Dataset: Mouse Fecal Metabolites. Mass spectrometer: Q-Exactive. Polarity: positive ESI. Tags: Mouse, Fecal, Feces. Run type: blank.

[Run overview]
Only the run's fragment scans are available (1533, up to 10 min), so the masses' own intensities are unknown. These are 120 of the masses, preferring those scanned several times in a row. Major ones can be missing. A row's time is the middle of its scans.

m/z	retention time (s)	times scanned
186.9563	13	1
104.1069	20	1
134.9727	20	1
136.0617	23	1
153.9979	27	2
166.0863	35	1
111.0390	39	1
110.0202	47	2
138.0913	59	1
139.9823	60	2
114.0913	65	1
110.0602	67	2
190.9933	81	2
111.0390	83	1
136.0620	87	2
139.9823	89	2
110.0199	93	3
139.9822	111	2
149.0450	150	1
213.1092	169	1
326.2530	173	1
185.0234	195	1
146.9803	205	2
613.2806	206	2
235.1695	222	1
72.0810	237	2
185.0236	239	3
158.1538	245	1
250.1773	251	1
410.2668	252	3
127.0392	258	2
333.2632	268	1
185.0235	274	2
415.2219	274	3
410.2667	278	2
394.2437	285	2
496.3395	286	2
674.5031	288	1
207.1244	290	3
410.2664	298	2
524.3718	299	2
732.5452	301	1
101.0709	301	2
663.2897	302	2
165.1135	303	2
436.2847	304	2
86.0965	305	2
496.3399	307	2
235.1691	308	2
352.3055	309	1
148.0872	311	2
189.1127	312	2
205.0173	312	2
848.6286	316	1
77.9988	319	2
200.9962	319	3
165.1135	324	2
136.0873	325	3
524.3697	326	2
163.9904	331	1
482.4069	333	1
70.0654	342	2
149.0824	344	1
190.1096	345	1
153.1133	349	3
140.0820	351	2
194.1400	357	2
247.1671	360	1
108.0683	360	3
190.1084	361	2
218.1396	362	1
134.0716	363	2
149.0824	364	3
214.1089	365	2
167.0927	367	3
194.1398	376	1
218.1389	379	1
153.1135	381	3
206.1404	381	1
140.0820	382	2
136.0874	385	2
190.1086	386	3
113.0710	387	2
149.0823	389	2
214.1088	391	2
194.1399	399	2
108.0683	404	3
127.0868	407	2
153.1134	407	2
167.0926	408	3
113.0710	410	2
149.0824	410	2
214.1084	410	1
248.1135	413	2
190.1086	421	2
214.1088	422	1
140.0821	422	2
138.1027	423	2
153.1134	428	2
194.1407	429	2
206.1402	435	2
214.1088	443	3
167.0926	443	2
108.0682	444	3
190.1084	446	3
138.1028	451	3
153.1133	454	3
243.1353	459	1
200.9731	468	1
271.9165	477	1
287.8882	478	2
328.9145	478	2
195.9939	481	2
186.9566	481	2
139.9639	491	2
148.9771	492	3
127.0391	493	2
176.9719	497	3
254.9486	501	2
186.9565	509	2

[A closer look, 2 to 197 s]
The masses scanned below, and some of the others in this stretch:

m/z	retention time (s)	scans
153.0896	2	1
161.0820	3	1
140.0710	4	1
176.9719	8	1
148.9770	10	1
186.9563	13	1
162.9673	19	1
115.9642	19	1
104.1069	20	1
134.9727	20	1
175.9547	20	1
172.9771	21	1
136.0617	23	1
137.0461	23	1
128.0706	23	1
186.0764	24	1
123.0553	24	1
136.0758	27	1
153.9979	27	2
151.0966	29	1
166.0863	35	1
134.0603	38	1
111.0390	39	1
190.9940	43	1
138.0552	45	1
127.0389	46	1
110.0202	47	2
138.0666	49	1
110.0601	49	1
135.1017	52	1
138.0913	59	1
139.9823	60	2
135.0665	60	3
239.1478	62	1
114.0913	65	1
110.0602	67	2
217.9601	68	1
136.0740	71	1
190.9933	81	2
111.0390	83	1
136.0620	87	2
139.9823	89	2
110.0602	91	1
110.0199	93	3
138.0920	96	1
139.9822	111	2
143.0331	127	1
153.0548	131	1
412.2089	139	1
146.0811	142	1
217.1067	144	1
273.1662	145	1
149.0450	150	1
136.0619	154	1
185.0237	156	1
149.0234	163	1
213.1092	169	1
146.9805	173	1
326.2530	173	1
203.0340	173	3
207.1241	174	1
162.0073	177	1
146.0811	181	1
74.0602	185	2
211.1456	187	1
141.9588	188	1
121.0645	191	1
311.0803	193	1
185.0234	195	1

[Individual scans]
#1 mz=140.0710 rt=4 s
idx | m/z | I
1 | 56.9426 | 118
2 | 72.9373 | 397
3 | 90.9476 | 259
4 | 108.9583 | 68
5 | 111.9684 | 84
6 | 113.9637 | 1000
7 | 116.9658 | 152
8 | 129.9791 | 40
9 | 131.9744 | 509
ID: Likely inorganic or metal-containing ion. (p = 0.80)

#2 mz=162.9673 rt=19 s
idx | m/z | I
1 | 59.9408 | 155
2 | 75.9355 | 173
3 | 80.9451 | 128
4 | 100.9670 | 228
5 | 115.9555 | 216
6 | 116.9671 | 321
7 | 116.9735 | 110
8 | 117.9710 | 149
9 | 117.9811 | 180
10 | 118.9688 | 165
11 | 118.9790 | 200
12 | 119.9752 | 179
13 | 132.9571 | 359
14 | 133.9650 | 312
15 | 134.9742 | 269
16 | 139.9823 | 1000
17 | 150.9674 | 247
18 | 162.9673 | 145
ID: Likely inorganic or metal-containing ion. (p = 0.80)

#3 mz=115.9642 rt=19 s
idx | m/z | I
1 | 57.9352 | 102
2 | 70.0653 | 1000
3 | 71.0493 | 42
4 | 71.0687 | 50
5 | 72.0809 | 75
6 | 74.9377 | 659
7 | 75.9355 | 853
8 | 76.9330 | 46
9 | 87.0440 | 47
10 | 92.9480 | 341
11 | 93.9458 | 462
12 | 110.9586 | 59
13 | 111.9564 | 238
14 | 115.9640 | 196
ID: Likely inorganic or metal-containing ion. (p = 0.80)

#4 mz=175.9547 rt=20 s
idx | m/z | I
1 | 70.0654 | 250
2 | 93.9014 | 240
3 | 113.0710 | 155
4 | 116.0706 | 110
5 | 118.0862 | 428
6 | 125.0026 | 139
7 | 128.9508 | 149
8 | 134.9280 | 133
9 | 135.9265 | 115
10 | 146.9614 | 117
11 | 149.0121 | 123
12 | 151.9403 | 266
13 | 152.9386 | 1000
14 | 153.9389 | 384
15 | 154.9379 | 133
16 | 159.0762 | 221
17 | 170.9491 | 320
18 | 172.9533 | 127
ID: Likely inorganic or metal-containing ion. (p = 0.80)

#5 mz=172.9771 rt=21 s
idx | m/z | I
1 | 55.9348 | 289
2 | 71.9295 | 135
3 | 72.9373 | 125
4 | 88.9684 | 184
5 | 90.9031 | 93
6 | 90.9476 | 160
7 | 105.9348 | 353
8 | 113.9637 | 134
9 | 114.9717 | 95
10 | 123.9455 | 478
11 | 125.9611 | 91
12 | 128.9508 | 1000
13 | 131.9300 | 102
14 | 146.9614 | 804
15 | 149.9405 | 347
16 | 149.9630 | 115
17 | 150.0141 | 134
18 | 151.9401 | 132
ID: Likely inorganic or metal-containing ion. (p = 0.80)

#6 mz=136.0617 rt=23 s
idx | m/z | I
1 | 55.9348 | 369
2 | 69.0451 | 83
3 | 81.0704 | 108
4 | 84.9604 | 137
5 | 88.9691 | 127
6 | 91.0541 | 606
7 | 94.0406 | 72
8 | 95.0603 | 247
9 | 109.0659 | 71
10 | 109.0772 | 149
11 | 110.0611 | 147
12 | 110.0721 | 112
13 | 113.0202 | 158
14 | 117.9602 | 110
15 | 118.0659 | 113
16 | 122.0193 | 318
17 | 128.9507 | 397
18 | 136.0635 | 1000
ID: Tentative composition C5H6N5+. This spectrum alone may not be enough to confirm it. Some main peaks are unassigned, so the spectrum may be mixed.

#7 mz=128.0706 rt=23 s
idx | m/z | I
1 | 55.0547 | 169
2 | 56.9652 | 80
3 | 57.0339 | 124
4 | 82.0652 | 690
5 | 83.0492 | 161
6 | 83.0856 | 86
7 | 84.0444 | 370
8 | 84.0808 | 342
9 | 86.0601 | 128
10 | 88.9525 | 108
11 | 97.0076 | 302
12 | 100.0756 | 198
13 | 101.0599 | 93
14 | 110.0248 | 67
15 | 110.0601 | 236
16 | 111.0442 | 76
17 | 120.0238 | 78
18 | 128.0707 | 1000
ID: C6H10NO2+; most likely C6H9NO2 as [M+H]+. No structure assigned. (p = 0.80).
Structure candidates for C6H11NO3 [M+H-H2O]+, most likely first:
Allysine, NC(CCCC=O)C(=O)O (10%)
5-oxo-norleucine, CC(=O)CCC(N)C(=O)O (5%)
other (85%)
Annotated peaks:
55.0547: C4H7+ (loss of C2H3NO2)
57.0339: C3H5O+ (loss of C3H5NO)
82.0652: C5H8N+ (loss of CH2O2)
83.0492: C5H7O+ (loss of CH3NO)
84.0444: C4H6NO+ (loss of C2H4O)
84.0808: C5H10N+ (loss of CO2)
86.0601: C4H8NO+ (loss of C2H2O)
100.0756: C5H10NO+ (loss of CO)
101.0599: C5H9O2+ (loss of HCN)
110.0601: C6H8NO+ (loss of H2O)
111.0442: C6H7O2+ (loss of NH3)
128.0707: C6H10NO2+ (precursor)

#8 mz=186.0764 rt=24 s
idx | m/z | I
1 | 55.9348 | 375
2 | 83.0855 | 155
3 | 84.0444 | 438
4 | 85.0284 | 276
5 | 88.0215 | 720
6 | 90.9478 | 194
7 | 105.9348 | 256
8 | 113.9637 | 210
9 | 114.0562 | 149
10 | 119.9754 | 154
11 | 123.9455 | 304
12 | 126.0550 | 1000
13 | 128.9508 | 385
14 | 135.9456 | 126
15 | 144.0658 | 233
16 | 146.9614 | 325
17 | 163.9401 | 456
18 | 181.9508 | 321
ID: The ion is C8H12NO4+. Some main peaks are unassigned, so the spectrum may be mixed.

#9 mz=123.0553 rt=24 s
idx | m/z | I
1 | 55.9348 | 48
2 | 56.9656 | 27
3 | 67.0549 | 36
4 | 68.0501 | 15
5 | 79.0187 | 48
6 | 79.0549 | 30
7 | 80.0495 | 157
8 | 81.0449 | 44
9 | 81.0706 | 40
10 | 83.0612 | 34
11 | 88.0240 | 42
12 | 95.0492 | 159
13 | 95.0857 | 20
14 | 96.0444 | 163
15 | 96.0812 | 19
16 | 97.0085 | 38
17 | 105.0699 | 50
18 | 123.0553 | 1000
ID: Likely Nicotinamide, NC(=O)c1cccnc1 (C6H6N2O, [M+H]+). (p = 0.80). Class: Pyridines and derivatives.
Structure candidates for C6H6N2O [M+H]+, most likely first:
Nicotinamide, NC(=O)c1cccnc1 (80%)
other (20%)
Annotated peaks:
67.0549: C5H7+ (loss of CN2O)
68.0501: C4H6N+ (loss of C2HNO)
79.0187: C5H3O+ (loss of CH4N2)
80.0495: C5H6N+ (loss of HNCO)
81.0449: C4H5N2+ (loss of C2H2O)
96.0444: C5H6NO+ (loss of HCN)
123.0553: C6H7N2O+ (precursor)

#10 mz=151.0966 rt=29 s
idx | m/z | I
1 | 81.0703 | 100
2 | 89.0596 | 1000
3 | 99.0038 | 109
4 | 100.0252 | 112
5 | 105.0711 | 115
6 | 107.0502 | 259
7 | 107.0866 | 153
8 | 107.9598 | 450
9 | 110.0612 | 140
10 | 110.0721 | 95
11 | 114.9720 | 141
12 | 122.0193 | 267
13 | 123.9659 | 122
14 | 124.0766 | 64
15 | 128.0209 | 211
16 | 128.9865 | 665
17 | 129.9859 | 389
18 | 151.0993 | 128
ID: C6H15O4+; most likely C6H14O4 as [M+H]+. No structure assigned. Some main peaks are unassigned, so the spectrum may be mixed.

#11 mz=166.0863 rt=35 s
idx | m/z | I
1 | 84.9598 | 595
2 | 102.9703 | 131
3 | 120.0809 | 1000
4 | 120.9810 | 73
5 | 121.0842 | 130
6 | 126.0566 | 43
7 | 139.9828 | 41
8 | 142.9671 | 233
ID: [M+H]+ of C9H11NO2; probably Phenylalanine, NC(Cc1ccccc1)C(=O)O or a near isomer. Some main peaks are unassigned, so the spectrum may be mixed.

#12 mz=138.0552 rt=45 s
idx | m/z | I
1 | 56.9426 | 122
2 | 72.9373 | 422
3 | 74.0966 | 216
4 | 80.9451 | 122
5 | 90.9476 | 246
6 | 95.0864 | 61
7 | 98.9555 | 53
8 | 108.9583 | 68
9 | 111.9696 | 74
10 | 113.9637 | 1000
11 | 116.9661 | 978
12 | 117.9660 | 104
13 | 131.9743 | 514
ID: Tentative composition C7H8NO2+. Some main peaks are unassigned, so the spectrum may be mixed.

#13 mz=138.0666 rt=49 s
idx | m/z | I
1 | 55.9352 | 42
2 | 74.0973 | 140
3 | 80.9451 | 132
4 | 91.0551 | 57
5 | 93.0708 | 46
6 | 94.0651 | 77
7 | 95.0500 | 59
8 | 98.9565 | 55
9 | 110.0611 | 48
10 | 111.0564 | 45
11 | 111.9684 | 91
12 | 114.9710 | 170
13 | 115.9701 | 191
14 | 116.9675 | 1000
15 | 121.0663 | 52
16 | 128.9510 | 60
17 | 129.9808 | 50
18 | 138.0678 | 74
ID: Tentative composition C6H8N3O+. This spectrum alone may not be enough to confirm it. Some main peaks are unassigned, so the spectrum may be mixed.

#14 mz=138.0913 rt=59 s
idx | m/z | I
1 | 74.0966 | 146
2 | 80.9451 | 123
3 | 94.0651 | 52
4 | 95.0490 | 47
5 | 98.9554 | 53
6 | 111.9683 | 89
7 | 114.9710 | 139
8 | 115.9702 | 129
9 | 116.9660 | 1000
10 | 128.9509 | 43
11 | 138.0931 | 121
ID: The ion is C8H12NO+. Another ion of the same compound would help confirm this. Some main peaks are unassigned, so the spectrum may be mixed.

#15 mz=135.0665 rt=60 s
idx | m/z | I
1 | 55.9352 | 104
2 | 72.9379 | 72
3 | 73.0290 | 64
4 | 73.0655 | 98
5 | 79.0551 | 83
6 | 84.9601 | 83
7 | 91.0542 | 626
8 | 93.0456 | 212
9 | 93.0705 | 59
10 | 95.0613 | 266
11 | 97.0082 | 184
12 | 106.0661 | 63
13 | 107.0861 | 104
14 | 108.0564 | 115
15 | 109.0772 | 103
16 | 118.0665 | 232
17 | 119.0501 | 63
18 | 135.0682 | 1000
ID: C6H7N4+; most likely C6H6N4 as [M+H]+. No structure assigned.

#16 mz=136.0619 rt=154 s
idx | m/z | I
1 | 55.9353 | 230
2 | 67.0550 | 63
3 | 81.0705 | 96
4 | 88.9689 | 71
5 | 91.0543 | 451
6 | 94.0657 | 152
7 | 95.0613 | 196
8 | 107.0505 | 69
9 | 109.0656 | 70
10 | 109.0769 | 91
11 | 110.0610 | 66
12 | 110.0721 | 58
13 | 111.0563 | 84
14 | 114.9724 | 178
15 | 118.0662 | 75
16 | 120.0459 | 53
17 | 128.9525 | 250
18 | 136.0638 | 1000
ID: Tentative composition C5H6N5+. This spectrum alone may not be enough to confirm it.

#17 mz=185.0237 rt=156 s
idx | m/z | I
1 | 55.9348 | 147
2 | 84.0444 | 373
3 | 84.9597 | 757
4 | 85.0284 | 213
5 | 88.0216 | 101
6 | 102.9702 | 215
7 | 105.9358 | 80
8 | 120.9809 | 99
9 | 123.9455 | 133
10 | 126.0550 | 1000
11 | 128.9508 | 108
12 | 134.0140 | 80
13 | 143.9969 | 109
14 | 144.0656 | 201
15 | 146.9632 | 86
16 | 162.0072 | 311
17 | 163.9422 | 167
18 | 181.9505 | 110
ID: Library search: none. Formula: undetermined.

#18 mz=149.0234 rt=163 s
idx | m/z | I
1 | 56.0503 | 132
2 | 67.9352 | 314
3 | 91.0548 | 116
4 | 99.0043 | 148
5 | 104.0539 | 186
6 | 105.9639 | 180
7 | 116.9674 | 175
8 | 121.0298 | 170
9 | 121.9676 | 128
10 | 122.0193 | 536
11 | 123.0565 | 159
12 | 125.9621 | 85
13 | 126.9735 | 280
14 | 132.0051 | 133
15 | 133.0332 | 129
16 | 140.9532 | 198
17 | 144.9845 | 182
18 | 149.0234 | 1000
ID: Tentative composition C8H5O3+. Some main peaks are unassigned, so the spectrum may be mixed.

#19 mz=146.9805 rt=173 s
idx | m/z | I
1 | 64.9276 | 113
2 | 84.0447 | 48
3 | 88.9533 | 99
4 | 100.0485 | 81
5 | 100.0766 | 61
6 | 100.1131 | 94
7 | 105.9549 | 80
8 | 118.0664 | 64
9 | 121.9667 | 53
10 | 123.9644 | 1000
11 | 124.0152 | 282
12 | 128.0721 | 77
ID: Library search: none. Formula: undetermined.

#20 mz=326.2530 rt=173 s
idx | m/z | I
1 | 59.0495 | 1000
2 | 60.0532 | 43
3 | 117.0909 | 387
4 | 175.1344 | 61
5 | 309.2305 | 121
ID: Likely PPG (5), CC(O)COC(C)COC(C)COC(C)COC(C)CO (C15H32O6, [M+NH4]+). (p = 0.71). Class: Organooxygen compounds.
Structure candidates for C15H32O6 [M+NH4]+, most likely first:
PPG (5), CC(O)COC(C)COC(C)COC(C)COC(C)CO (71%)
OCCCOCCCOCCCOCCCOCCCO (9%)
CC(O)COCC(C)OC(C)COCC(C)OC(C)CO (3%)
other (17%)
Annotated peaks:
59.0495: C3H7O+
117.0909: C6H13O2+

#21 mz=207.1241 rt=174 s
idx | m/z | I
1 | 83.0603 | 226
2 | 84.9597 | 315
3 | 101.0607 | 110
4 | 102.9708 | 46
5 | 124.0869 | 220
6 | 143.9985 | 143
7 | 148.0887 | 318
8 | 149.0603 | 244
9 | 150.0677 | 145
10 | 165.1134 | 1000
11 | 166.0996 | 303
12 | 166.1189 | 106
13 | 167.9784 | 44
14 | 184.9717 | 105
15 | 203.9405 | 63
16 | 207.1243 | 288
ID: The ion is C10H15N4O+.

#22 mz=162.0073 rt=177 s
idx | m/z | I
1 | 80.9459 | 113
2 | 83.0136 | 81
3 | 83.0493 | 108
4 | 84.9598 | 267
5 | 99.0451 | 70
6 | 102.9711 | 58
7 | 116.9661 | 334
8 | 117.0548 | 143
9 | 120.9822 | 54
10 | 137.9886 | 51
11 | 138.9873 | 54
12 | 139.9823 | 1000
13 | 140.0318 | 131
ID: Likely inorganic or metal-containing ion. (p = 0.80)

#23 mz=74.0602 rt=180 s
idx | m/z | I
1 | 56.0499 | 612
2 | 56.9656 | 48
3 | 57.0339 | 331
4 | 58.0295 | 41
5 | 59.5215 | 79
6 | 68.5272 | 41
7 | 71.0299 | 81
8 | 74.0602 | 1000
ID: C3H8NO+; most likely C3H7NO as [M+H]+. No structure assigned. (p = 0.99).
Structure candidates for C3H7NO [M+H]+, most likely first:
Aminoacetone, CC(=O)CN (27%)
Propanamide, CCC(N)=O (4%)
3-Aminopropanal, NCCC=O (3%)
other (66%)
Annotated peaks:
56.0499: C3H6N+ (loss of H2O)
57.0339: C3H5O+ (loss of NH3)
58.0295: C2H4NO+ (loss of CH4)
74.0602: C3H8NO+ (precursor)

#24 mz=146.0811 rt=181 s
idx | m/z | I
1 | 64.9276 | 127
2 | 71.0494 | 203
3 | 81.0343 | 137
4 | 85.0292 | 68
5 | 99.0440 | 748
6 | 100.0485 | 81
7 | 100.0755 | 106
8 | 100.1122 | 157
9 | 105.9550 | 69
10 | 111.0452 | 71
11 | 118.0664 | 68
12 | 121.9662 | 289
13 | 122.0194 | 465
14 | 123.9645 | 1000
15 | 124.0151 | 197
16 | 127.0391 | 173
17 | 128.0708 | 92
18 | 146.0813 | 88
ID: The ion is C6H12NO3+. Some main peaks are unassigned, so the spectrum may be mixed.

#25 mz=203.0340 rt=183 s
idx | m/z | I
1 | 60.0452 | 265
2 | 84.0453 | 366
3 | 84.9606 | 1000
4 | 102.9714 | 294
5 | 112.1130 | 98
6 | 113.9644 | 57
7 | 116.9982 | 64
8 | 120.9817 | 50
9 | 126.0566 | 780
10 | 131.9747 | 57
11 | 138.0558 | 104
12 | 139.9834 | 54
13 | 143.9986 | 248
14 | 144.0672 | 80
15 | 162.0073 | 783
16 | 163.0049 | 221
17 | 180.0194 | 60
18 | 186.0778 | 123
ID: Probably not a sample metabolite as such: calcium adduct ion, CaC6H10N3ONa+. (p = 0.55)

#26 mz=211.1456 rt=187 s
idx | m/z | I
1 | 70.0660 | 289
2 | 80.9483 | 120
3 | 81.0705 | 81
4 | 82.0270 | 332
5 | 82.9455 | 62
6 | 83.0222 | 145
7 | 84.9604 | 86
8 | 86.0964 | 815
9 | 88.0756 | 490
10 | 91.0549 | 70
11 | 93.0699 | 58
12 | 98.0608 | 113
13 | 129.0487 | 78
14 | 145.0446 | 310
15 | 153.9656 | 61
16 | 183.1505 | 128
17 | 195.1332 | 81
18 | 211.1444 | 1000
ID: Tentative composition C11H19N2O2+. A better scan would help confirm this. (p = 0.62).
Structure candidates for C11H18N2O2 [M+H]+, most likely first:
Cyclo(proline-leucine), CC(C)CC1NC(=O)C2CCCN2C1=O (39%)
other (61%)
Annotated peaks:
70.0660: C4H8N+ (loss of C7H11NO2)
81.0705: C6H9+ (loss of C5H10N2O2)
86.0964: C5H12N+ (loss of C6H7NO2)
88.0756: C4H10NO+ (loss of C7H9NO)
91.0549: C7H7+ (loss of C4H12N2O2)
93.0699: C7H9+ (loss of C4H10N2O2)
98.0608: C5H8NO+ (loss of C6H11NO)
211.1444: C11H19N2O2+ (precursor)

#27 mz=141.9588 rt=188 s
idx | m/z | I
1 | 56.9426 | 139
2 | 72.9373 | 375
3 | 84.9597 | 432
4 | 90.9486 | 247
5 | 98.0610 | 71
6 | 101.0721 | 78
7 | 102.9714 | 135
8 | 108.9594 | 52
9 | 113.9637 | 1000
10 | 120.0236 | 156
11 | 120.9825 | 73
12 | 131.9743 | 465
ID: Probably not a sample metabolite as such: iron adduct ion, FeC3H4NO2+. (p = 0.97)

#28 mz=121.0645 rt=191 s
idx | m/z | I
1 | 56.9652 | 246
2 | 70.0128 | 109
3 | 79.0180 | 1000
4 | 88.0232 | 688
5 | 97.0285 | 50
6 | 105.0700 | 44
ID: The ion is C8H9O+. Some main peaks are unassigned, so the spectrum may be mixed.

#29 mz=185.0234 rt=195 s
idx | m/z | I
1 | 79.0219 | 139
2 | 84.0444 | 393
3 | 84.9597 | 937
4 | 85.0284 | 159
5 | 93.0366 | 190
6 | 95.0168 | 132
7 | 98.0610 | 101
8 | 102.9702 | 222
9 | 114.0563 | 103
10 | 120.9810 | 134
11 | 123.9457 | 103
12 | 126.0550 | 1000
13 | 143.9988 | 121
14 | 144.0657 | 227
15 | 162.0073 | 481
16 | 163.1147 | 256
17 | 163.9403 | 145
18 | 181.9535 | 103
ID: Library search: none. Formula: undetermined.

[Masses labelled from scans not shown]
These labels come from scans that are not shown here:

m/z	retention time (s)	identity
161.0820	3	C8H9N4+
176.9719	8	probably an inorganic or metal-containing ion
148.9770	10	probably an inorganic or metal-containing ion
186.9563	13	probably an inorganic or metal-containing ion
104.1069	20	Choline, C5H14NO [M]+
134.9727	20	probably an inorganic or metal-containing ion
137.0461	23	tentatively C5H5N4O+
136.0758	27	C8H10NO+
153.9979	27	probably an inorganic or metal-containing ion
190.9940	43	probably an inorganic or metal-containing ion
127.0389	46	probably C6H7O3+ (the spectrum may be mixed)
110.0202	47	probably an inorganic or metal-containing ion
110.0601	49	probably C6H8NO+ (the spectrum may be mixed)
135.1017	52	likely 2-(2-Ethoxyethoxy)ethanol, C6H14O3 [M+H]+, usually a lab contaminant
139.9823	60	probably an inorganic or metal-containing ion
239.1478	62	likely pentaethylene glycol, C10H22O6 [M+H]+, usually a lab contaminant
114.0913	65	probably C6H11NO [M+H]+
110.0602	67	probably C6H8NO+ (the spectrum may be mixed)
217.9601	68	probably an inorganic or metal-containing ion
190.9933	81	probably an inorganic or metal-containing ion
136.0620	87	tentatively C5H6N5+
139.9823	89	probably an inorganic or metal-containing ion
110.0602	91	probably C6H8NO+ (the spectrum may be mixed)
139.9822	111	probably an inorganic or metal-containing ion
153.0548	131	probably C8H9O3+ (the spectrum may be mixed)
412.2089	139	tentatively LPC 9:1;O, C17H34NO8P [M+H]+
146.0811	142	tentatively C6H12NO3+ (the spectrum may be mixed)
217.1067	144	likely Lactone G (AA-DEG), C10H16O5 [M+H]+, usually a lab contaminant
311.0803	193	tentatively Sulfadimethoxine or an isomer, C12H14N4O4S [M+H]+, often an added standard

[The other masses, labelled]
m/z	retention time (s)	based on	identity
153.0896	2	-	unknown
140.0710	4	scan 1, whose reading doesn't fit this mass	unknown
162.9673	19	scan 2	probably an inorganic or metal-containing ion
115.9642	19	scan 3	probably an inorganic or metal-containing ion
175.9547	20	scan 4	probably an inorganic or metal-containing ion
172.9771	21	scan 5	probably an inorganic or metal-containing ion
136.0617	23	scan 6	tentatively C5H6N5+ (the spectrum may be mixed)
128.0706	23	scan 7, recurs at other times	probably C6H9NO2 [M+H]+ (perhaps background, or a peak's tail)
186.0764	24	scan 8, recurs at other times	probably C8H12NO4+ (the spectrum may be mixed) (perhaps background, or a peak's tail)
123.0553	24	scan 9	likely Nicotinamide, C6H6N2O [M+H]+
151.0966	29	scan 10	probably C6H14O4 [M+H]+ (the spectrum may be mixed)
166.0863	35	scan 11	likely Phenylalanine or an isomer, C9H11NO2 [M+H]+ (the spectrum may be mixed)
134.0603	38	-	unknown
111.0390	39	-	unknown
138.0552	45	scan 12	tentatively C7H8NO2+ (the spectrum may be mixed)
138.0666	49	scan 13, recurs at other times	tentatively C6H8N3O+ (the spectrum may be mixed) (perhaps background, or a peak's tail)
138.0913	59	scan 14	probably C8H12NO+ (the spectrum may be mixed)
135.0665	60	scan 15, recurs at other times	probably C6H6N4 [M+H]+ (perhaps background, or a peak's tail)
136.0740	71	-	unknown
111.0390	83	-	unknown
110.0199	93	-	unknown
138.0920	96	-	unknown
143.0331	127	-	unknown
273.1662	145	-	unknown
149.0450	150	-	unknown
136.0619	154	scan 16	tentatively C5H6N5+
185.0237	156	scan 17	unknown
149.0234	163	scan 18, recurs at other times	tentatively C8H5O3+ (the spectrum may be mixed) (perhaps background, or a peak's tail)
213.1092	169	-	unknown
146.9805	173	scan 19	unknown
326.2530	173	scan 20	likely PPG (5), C15H32O6 [M+NH4]+, usually a lab contaminant
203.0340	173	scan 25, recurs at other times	probably a calcium adduct ion (perhaps background, or a peak's tail)
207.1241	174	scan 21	probably C10H15N4O+
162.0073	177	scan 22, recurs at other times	probably an inorganic or metal-containing ion (perhaps background, or a peak's tail)
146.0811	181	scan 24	probably C6H12NO3+ (the spectrum may be mixed)
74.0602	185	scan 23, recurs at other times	probably C3H7NO [M+H]+ (perhaps background, or a peak's tail)
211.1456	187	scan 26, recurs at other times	tentatively C11H19N2O2+ (perhaps background, or a peak's tail)
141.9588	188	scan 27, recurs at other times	probably an iron adduct ion (perhaps background, or a peak's tail)
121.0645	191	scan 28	probably C8H9O+ (the spectrum may be mixed)
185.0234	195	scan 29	unknown